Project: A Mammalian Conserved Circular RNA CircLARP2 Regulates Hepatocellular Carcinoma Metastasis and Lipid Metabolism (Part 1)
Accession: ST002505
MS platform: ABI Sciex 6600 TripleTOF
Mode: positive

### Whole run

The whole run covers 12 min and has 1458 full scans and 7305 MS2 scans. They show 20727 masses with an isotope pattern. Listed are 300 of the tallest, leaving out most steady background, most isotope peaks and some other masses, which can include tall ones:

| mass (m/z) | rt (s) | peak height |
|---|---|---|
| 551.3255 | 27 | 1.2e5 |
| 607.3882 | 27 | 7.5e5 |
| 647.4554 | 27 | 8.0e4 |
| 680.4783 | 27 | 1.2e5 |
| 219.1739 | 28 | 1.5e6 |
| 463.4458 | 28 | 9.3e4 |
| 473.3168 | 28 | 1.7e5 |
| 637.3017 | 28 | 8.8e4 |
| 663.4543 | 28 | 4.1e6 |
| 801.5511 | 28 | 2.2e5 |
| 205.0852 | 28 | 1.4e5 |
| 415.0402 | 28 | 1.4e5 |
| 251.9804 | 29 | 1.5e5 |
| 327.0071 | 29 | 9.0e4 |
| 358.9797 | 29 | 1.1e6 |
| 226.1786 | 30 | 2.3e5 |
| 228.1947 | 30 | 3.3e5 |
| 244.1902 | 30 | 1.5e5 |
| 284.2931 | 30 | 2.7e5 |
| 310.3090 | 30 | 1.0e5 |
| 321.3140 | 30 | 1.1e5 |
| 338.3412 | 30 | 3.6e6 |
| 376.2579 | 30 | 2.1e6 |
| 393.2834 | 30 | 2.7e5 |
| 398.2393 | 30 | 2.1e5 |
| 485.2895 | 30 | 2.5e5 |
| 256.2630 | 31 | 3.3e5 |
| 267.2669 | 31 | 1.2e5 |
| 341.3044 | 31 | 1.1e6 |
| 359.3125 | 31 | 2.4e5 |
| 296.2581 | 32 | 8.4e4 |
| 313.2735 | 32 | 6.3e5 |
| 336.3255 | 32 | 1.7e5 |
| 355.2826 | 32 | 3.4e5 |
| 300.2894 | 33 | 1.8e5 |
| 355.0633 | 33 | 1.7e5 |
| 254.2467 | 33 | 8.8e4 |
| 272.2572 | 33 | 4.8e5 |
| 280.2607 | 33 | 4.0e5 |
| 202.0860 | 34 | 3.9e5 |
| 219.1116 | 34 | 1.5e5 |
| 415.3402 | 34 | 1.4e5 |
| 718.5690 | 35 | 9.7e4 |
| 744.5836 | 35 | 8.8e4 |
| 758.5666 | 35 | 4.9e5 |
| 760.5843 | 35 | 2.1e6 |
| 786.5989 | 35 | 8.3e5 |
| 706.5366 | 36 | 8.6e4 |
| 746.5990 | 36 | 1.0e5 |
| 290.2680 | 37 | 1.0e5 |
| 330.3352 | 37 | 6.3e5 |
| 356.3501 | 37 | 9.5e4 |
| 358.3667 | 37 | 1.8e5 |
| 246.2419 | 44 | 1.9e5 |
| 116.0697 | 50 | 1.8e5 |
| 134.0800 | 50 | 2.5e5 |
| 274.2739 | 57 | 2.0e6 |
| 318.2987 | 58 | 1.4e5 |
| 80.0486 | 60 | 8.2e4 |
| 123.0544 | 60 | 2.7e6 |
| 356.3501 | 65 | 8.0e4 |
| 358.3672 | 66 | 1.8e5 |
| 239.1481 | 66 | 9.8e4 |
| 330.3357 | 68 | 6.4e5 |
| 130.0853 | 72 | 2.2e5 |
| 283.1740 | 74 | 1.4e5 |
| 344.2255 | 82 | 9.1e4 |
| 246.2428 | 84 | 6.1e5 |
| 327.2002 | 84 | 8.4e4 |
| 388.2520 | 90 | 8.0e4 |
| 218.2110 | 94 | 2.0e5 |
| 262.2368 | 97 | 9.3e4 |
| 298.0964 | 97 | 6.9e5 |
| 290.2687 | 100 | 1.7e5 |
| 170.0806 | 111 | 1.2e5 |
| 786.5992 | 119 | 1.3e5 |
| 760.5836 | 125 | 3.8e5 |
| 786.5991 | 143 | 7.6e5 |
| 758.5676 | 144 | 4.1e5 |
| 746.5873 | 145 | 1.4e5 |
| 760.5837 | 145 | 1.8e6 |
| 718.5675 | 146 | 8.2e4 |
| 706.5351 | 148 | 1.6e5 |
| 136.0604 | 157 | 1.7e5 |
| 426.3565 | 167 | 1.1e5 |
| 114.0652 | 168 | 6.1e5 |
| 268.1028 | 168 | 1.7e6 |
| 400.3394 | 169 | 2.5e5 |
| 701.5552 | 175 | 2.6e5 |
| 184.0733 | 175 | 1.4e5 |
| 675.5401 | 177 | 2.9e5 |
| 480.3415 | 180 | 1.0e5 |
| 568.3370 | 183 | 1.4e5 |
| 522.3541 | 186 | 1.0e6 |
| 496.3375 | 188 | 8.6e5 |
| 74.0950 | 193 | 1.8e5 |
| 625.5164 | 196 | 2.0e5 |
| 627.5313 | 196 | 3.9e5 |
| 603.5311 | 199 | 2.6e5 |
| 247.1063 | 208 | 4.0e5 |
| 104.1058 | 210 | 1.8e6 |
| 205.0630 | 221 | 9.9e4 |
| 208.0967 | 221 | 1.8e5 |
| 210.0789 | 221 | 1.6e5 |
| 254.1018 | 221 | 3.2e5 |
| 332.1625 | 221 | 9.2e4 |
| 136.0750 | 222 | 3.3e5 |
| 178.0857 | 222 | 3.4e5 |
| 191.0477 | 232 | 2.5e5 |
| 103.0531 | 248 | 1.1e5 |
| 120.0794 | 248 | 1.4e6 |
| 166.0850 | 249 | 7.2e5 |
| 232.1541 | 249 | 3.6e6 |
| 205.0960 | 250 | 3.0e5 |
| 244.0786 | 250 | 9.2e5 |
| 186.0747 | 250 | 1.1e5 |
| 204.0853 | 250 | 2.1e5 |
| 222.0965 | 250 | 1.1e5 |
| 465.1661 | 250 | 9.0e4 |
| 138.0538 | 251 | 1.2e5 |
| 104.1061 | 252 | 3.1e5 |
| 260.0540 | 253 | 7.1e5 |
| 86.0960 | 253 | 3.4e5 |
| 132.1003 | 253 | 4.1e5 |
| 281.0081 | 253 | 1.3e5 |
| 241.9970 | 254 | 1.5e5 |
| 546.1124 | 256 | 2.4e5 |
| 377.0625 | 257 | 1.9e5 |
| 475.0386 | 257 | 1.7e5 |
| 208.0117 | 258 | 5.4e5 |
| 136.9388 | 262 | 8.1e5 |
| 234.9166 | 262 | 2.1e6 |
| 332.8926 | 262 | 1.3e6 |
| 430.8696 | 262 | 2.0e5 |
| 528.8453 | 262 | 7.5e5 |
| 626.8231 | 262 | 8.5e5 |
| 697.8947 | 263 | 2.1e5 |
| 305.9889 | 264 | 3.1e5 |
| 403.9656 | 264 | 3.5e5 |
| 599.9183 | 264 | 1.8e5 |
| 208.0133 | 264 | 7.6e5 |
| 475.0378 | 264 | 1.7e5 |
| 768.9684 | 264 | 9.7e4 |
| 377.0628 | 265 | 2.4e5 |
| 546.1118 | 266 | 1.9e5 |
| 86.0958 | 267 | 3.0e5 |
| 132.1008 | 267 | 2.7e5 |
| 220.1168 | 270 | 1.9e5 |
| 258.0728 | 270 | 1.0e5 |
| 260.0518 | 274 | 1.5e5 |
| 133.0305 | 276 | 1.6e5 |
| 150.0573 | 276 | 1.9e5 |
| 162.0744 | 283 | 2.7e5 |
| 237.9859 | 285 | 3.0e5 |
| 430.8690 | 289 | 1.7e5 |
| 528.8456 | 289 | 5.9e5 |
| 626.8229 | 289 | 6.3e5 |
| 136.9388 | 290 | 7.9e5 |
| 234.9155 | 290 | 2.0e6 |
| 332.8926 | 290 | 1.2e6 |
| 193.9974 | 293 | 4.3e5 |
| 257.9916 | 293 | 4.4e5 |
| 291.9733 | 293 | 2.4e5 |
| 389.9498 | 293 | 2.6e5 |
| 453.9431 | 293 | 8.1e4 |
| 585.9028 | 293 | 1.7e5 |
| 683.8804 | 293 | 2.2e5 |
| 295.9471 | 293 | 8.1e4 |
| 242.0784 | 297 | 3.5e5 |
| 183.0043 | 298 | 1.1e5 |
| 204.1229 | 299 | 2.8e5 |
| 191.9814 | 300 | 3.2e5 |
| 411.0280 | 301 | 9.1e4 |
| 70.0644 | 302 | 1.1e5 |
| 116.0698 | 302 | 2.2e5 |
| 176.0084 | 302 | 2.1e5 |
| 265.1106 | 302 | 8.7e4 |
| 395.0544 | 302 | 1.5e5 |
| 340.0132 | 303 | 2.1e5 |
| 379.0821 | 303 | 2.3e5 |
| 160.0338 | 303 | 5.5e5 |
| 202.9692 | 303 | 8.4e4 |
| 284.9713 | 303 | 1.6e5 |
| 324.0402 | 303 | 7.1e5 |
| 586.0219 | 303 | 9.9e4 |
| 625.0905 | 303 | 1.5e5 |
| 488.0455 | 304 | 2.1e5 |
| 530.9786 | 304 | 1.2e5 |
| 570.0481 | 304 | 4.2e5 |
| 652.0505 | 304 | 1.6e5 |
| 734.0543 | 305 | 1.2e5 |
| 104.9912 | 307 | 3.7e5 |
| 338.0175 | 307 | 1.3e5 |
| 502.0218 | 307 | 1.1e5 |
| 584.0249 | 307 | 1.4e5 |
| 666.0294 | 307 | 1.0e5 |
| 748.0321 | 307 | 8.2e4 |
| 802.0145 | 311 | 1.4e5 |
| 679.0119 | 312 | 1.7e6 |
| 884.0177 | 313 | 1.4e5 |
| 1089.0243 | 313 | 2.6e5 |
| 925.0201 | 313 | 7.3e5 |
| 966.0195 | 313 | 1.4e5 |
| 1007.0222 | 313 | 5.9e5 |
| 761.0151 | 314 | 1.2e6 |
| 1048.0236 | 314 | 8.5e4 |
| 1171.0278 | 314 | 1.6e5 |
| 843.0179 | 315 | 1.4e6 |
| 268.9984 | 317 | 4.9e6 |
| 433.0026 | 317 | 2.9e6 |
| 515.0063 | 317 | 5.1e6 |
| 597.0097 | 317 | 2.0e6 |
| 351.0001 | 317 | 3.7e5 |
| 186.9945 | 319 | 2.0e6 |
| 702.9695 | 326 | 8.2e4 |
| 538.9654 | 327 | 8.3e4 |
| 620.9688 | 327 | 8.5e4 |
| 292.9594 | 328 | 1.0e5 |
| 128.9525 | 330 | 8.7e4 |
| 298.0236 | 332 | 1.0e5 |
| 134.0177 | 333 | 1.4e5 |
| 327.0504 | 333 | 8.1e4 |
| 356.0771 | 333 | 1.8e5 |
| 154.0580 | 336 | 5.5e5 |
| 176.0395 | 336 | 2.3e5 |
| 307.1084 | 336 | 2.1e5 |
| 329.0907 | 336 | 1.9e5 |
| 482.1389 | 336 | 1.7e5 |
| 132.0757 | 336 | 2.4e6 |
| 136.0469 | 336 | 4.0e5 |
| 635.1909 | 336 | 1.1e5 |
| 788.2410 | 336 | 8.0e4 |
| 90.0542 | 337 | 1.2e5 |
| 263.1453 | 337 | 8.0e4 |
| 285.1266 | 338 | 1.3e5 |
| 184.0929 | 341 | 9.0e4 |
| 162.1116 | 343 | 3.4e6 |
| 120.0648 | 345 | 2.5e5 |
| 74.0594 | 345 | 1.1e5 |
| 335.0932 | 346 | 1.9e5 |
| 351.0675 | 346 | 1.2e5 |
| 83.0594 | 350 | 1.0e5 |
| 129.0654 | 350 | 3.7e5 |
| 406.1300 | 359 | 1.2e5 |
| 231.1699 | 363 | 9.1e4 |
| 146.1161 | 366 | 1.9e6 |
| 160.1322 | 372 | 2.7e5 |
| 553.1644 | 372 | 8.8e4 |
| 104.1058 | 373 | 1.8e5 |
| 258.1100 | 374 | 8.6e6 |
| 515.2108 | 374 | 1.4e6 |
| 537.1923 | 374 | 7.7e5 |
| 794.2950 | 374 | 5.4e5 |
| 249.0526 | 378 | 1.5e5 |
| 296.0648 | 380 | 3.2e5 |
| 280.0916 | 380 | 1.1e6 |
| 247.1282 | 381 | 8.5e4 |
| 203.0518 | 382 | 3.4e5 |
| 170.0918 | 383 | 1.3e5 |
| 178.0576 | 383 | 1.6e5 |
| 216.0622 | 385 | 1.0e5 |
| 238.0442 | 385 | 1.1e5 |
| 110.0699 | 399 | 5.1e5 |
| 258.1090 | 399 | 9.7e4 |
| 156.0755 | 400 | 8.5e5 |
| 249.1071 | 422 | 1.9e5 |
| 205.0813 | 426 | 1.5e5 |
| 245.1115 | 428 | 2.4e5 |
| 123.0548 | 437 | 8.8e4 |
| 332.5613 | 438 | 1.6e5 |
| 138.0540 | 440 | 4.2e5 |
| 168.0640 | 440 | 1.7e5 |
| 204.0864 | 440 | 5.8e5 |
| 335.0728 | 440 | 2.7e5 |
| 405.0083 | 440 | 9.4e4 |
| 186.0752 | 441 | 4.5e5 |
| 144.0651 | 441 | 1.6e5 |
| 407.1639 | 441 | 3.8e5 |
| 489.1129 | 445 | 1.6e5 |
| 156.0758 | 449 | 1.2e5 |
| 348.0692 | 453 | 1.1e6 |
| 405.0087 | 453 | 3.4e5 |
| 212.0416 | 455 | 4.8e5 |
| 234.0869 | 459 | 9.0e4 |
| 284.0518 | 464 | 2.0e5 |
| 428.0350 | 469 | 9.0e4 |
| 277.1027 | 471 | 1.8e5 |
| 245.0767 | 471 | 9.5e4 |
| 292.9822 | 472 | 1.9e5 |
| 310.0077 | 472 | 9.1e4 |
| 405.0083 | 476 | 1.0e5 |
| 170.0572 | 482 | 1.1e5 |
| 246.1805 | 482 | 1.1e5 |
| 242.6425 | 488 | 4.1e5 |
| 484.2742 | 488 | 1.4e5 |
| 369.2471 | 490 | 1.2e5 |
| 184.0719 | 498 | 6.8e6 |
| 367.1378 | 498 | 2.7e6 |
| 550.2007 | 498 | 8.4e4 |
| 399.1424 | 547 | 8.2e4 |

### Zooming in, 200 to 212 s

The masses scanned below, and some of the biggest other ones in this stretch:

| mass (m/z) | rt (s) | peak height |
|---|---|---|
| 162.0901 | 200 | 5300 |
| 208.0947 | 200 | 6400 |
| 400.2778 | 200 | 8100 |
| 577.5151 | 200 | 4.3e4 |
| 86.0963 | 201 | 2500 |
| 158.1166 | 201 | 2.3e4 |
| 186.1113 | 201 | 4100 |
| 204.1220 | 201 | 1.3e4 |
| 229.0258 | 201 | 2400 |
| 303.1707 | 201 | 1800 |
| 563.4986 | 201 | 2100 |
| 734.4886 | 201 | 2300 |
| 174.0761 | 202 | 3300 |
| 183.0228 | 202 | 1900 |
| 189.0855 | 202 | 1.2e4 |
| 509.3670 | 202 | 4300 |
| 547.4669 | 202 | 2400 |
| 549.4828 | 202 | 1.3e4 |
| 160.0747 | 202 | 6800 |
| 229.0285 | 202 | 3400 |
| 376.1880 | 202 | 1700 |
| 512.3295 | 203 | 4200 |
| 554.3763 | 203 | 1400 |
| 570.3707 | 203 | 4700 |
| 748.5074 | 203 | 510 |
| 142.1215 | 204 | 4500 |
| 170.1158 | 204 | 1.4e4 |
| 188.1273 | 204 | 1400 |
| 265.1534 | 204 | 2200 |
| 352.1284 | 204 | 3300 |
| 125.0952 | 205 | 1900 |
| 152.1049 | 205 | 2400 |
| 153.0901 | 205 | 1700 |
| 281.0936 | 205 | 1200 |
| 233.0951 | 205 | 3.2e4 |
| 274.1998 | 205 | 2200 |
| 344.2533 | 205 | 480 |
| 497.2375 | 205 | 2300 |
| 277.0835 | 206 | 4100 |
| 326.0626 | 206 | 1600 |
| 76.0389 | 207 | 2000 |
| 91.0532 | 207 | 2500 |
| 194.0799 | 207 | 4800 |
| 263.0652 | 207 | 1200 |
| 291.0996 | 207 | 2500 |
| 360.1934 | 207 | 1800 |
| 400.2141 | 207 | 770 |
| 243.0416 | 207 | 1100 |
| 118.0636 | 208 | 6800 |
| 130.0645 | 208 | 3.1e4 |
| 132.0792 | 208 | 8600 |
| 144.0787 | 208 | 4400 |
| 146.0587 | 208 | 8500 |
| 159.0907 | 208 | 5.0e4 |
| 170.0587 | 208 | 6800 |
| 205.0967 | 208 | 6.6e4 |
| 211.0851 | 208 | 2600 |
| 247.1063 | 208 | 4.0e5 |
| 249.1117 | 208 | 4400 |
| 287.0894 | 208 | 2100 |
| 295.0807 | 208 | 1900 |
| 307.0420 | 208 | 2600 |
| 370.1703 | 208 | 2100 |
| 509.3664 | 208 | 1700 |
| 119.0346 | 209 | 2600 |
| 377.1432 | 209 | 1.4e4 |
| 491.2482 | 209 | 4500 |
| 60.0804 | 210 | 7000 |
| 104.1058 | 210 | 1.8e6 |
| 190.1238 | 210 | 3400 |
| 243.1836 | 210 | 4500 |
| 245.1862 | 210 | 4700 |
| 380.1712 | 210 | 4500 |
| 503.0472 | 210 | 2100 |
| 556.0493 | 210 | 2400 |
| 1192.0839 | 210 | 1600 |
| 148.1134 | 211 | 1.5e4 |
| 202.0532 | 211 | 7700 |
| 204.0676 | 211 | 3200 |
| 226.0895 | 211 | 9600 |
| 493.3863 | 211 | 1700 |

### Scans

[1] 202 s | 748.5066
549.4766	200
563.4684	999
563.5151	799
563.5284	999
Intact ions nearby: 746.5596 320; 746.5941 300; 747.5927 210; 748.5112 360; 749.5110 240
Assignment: Ion formula probably C39H75NO10P+. A better scan would help confirm this. The spectrum may be mixed.
Peaks:
- 563.4684 = C35H63O5+
- 563.5151 = C33H72O4P+

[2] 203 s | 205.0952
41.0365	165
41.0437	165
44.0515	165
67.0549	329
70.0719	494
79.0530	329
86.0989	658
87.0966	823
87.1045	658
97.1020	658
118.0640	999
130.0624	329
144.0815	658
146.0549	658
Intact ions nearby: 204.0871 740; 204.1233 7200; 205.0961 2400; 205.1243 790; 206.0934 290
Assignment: The ion is C11H13N2O2+. A better scan would help confirm this. Some main peaks are unassigned, so the spectrum may be mixed.

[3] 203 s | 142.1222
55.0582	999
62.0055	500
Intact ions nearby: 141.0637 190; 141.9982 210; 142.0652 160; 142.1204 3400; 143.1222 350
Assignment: Ion formula probably C8H16NO+. A better scan would help confirm this. Some main peaks are unassigned, so the spectrum may be mixed.

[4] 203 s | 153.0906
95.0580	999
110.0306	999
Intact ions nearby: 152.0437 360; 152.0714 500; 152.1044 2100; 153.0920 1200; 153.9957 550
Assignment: Ion formula probably C9H13O2+. Another ion of the same compound would help confirm this. Some main peaks are unassigned, so the spectrum may be mixed.

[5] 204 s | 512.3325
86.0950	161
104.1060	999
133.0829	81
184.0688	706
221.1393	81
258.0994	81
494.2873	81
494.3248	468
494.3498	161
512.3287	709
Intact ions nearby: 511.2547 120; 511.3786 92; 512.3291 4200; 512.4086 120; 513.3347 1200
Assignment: Tentatively the lipid LPC 16:0;O (C24H50NO8P, [M+H]+). A better scan would help confirm this.
Peaks:
- 86.0950 = C5H12N+
- 104.1060 = C5H14NO+
- 221.1393 = C10H21O5+
- 494.3248 = C24H49NO7P+
- 512.3287 = C24H51NO8P+ precursor

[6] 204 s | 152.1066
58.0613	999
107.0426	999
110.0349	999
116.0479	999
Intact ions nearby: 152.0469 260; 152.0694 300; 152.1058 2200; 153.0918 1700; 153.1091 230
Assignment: Ion formula probably C9H14NO+. Another ion of the same compound would help confirm this. Some main peaks are unassigned, so the spectrum may be mixed.

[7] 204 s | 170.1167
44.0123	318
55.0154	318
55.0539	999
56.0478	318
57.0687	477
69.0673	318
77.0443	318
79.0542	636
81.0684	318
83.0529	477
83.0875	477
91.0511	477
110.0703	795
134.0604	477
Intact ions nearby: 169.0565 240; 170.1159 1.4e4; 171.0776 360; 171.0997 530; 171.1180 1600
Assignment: Ion formula probably C9H16NO2+. A better scan would help confirm this. Some main peaks are unassigned, so the spectrum may be mixed.

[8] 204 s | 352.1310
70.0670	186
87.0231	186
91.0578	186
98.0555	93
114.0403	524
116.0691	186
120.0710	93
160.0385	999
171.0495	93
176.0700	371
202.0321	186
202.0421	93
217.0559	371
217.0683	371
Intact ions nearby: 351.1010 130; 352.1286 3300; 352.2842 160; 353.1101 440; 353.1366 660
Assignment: The ion is C16H22N3O4S+.
Peaks:
- 91.0578 = C4H11S+
- 116.0691 = C5H10NO2+
- 160.0385 = C9H6NO2+
- 176.0700 = C10H10NO2+
- 202.0321 = C11H8NOS+
- 202.0421 = C10H8N3S+
- 217.0683 = C13H13OS+

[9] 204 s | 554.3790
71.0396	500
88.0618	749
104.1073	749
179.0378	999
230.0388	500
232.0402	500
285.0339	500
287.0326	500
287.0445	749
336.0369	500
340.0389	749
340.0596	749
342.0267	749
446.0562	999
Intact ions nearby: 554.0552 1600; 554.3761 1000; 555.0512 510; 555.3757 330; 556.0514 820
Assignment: Fragments with one fitting formula: 104.1073 C5H14NO+. Commonly read as 104.1073 (choline), though other structures fit. The spectrum may be mixed.

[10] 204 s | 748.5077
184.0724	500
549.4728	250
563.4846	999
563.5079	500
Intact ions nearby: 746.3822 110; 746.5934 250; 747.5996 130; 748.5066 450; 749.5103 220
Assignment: Ion C39H75NO10P+, likely [M+H]+ of C39H74NO10P; structure open.
Peaks:
- 184.0724 = C5H15NO4P+
- 549.4728 = C31H65O7+
- 563.4846 = C32H67O7+

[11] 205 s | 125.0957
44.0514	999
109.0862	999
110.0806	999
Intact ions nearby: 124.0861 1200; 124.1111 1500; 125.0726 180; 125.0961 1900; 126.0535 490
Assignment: Ion formula probably C8H13O+. Some main peaks are unassigned, so the spectrum may be mixed.

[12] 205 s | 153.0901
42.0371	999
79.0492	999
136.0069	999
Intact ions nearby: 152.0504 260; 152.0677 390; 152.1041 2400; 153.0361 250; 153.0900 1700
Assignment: Ion formula probably C9H13O2+. Another ion of the same compound would help confirm this. Some main peaks are unassigned, so the spectrum may be mixed.

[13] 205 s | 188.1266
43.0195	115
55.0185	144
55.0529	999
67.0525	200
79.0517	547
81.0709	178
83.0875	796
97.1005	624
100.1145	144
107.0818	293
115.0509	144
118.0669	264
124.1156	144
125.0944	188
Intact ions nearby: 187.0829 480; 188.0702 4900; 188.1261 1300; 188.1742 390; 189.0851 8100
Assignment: Ion formula probably C9H18NO3+. A better scan would help confirm this. Some main peaks are unassigned, so the spectrum may be mixed. The spectrum may be mixed.

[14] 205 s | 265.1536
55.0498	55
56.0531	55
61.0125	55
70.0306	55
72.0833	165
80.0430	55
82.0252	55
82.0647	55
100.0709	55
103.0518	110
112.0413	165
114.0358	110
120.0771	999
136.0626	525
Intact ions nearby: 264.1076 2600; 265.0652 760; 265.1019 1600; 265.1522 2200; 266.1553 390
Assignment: The ion is C14H21N2O3+.
Peaks:
- 82.0647 = C5H8N+

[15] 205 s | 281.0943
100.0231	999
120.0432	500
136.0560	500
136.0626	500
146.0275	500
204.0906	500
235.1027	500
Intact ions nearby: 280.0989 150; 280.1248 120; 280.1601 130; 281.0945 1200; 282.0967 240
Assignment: Ion formula probably C13H17N2O3S+. A better scan would help confirm this.
Peaks:
- 120.0432 = C7H6NO+
- 146.0275 = C5H8NO2S+

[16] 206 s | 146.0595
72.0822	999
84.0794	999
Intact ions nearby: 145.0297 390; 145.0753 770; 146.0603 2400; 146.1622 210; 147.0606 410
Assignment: The ion is C9H8NO+. A better scan would help confirm this. Some main peaks are unassigned, so the spectrum may be mixed.

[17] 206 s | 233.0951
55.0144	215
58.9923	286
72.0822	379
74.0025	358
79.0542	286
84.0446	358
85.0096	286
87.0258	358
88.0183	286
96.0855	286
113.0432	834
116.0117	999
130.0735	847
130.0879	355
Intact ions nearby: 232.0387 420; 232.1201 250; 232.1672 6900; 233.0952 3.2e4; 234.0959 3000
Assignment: Ion formula probably C9H17N2O3S+.
Peaks:
- 79.0542 = C6H7+
- 84.0446 = C4H6NO+
- 85.0096 = C4H5S+
- 87.0258 = C4H7S+
- 113.0432 = C6H9S+

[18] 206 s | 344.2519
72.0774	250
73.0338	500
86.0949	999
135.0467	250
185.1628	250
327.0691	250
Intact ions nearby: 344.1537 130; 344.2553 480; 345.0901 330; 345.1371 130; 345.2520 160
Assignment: The ion is C17H34N3O4+. A better scan would help confirm this. Some main peaks are unassigned, so the spectrum may be mixed. The spectrum may be mixed.

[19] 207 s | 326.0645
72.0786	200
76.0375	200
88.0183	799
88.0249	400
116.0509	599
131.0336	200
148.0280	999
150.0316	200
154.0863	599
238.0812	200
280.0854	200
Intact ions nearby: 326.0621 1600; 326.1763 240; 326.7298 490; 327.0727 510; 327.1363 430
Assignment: Neutral losses: C6H8O6 to 150.0316.

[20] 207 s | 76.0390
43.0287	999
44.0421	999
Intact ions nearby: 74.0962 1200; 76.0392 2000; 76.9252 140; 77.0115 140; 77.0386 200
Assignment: Ion formula probably C2H6NO2+. Some main peaks are unassigned, so the spectrum may be mixed.

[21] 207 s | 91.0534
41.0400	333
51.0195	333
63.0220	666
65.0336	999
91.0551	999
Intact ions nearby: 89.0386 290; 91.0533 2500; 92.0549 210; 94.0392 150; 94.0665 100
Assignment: Ion formula probably C7H7+. May be an in-source fragment.

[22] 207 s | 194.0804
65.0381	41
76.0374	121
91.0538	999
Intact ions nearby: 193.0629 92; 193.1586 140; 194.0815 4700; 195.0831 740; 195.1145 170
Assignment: Ion formula probably C10H12NO3+. This spectrum alone may not be enough to confirm it.
Peaks:
- 65.0381 = C5H5+
- 91.0538 = C7H7+

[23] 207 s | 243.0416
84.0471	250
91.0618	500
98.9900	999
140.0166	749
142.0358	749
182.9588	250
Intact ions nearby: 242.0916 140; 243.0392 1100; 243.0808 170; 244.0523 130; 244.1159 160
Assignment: Tentative formulas, best first: C9H11N2O4S+, score 0.16.

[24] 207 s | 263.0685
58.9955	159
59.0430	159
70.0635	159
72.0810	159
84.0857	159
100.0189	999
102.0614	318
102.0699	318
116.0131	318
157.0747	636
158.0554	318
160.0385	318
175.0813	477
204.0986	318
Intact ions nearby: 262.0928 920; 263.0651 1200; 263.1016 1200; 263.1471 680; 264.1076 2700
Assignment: The ion is C9H15N2O5S+. A better scan would help confirm this.

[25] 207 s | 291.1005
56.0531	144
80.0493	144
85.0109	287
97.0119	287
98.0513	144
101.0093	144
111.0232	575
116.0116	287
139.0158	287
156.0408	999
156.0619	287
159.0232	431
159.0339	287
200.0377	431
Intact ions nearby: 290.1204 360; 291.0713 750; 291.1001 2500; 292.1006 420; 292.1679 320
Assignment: Neutral losses: C3H9NO2 to 200.0377. Fragments with one fitting formula: 80.0493 C5H6N+.

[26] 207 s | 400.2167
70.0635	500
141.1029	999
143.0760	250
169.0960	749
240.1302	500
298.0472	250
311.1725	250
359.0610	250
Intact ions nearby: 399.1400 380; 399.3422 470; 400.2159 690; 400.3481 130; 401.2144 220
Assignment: Ion C17H30N5O6+, likely [M+H]+ of C17H29N5O6; structure open.
Structure candidates for C17H29N5O6 [M+H]+, most likely first:
- CC(N)C(=O)N1CCCC1C(=O)NC(C)C(=O)NC(C)C(=O)NC(C)C(=O)O (in silico) 13%
- CC(NC(=O)C(C)NC(=O)C(C)NC(=O)C(C)NC(=O)C1CCCN1)C(=O)O 6%
- something else 81%
Peaks:
- 141.1029 = C7H13N2O+
- 169.0960 = C8H13N2O2+
- 240.1302 = C6H18N5O5+
- 311.1725 = C14H23N4O4+

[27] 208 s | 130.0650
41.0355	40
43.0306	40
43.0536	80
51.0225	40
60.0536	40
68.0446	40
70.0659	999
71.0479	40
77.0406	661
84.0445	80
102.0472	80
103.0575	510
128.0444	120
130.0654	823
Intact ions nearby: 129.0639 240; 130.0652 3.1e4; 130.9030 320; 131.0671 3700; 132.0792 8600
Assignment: The ion is C9H8N+. A better scan would help confirm this.

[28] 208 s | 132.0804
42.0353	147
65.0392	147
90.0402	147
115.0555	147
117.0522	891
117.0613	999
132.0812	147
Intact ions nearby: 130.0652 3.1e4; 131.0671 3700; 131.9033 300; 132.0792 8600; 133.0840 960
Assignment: Ion formula probably C9H10N+. Some main peaks are unassigned, so the spectrum may be mixed.

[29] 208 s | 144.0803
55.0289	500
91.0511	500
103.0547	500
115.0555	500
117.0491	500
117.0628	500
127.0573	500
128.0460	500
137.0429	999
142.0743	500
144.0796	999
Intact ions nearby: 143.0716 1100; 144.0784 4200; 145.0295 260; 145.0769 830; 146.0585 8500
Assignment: Ion formula probably C10H10N+.

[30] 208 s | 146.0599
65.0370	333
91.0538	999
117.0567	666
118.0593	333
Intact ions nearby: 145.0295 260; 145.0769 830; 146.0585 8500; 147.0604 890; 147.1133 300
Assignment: The ion is C9H8NO+.
Peaks:
- 91.0538 = C7H7+

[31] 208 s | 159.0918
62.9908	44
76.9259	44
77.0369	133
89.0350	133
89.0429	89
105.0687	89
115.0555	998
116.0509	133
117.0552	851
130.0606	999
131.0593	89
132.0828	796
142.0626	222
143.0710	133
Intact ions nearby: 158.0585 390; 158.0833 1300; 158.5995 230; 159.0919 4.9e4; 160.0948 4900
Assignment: The ion is C10H11N2+. A better scan would help confirm this. Some main peaks are unassigned, so the spectrum may be mixed.

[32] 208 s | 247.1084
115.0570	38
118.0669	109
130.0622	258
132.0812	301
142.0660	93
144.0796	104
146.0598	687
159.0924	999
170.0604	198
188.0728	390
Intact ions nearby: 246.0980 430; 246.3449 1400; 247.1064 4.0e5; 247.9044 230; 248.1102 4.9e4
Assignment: [M+H]+, C13H14N2O3, CC(O)=NC(Cc1c[nH]c2ccccc12)C(=O)O, N-Acetyltryptophan [level 2].
Peaks:
- 132.0812 = C9H10N+ (piece *Cc1c[nH]c2ccccc12)
- 142.0660 = C10H8N+
- 144.0796 = C10H10N+
- 146.0598 = C9H8NO+
- 159.0924 = C10H11N2+ tryptophan immonium
- 170.0604 = C11H8NO+

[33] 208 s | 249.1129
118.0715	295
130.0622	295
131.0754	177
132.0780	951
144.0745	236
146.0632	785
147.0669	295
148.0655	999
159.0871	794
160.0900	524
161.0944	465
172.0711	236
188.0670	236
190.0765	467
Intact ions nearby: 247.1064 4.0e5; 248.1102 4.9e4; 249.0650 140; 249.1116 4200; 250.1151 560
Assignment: No annotation.

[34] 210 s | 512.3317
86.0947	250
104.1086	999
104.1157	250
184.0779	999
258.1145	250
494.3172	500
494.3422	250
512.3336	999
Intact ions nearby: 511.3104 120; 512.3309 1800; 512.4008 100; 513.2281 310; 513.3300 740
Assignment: The ion is C24H51NO8P+. A better scan would help confirm this. Some main peaks are unassigned, so the spectrum may be mixed.

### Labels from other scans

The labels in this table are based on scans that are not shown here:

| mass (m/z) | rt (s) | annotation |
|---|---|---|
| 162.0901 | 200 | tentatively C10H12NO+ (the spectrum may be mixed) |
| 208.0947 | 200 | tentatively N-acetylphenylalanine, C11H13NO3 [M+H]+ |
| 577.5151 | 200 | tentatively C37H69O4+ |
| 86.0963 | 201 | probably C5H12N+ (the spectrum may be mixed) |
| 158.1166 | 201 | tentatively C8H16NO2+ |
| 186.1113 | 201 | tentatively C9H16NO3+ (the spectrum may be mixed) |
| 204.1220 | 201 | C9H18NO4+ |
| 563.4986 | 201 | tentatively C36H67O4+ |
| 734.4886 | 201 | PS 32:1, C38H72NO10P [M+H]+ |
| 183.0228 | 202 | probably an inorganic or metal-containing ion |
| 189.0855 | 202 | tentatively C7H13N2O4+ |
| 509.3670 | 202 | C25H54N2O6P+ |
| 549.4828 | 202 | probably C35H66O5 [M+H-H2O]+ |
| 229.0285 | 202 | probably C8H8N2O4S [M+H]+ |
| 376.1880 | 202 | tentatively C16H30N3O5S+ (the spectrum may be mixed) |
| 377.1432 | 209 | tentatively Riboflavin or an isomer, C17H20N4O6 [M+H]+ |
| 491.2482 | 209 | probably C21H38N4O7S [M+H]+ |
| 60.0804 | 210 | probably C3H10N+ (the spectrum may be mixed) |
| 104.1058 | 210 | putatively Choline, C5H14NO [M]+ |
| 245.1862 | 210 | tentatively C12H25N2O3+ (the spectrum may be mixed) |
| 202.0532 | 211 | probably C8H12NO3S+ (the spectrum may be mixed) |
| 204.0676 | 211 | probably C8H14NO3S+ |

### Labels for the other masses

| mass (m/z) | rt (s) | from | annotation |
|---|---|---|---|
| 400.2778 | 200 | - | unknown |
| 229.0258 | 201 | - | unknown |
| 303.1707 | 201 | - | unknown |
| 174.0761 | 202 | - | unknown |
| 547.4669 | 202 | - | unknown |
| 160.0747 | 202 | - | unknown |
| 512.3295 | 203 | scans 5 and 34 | tentatively LPC 16:0;O, C24H50NO8P [M+H]+ |
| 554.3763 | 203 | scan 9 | unknown |
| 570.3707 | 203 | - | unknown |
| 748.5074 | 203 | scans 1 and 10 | probably C39H74NO10P [M+H]+ |
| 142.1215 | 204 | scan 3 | tentatively C8H16NO+ (the spectrum may be mixed) |
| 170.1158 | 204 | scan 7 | tentatively C9H16NO2+ (the spectrum may be mixed) |
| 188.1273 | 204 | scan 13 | tentatively C9H18NO3+ (the spectrum may be mixed) |
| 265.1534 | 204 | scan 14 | C14H21N2O3+ |
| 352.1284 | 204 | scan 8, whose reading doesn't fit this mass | unknown |
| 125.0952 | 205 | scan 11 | tentatively C8H13O+ (the spectrum may be mixed) |
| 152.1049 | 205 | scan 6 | tentatively C9H14NO+ (the spectrum may be mixed) |
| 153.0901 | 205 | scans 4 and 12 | tentatively C9H13O2+ (the spectrum may be mixed) |
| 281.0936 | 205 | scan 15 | tentatively C13H17N2O3S+ |
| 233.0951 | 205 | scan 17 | tentatively C9H17N2O3S+ |
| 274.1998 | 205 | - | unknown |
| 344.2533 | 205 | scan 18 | probably C17H34N3O4+ (the spectrum may be mixed) |
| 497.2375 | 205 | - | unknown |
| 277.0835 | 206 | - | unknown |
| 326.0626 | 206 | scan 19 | unknown |
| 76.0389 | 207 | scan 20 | tentatively C2H6NO2+ (the spectrum may be mixed) |
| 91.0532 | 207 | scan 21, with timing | C7H7+, probably an in-source fragment of the molecule that gives 194.0799 (tentatively C10H12NO3+) |
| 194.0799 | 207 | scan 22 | tentatively C10H12NO3+ |
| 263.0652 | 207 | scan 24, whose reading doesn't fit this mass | unknown |
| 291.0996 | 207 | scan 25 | unknown |
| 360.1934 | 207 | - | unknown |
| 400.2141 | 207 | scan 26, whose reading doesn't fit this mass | unknown |
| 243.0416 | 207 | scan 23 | unknown |
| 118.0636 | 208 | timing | probably an in-source fragment of the molecule that gives 205.0967 (C11H13N2O2+) |
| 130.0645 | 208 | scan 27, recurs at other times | probably C9H8N+ (perhaps background, or a peak's tail) |
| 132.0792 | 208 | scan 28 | tentatively C9H10N+ (the spectrum may be mixed) |
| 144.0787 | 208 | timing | probably an in-source fragment of the molecule that gives 247.1063 (putatively N-Acetyltryptophan) |
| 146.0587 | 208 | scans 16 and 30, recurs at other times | probably C9H8NO+ (the spectrum may be mixed) (perhaps background, or a peak's tail) |
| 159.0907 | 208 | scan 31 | probably C10H11N2+ (the spectrum may be mixed) |
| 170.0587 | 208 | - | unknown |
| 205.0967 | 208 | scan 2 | probably C11H13N2O2+ (the spectrum may be mixed) |
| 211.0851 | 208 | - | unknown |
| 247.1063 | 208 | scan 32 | putatively N-Acetyltryptophan, C13H14N2O3 [M+H]+ |
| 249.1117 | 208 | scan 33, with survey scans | probably an isotope peak of 247.1063 |
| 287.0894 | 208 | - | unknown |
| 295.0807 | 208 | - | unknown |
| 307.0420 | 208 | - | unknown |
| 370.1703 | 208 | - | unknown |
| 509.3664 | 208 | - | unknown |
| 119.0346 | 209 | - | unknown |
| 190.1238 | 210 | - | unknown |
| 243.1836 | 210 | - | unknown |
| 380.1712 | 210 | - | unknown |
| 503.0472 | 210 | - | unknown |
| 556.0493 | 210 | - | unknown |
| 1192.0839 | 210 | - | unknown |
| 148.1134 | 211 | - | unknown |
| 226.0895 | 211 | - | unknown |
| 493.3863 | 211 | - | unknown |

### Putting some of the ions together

- At 208 s, 2 masses probably come from one molecule, putatively N-Acetyltryptophan (C13H14N2O3): 247.1063 [M+H]+ and 144.0787 fragment.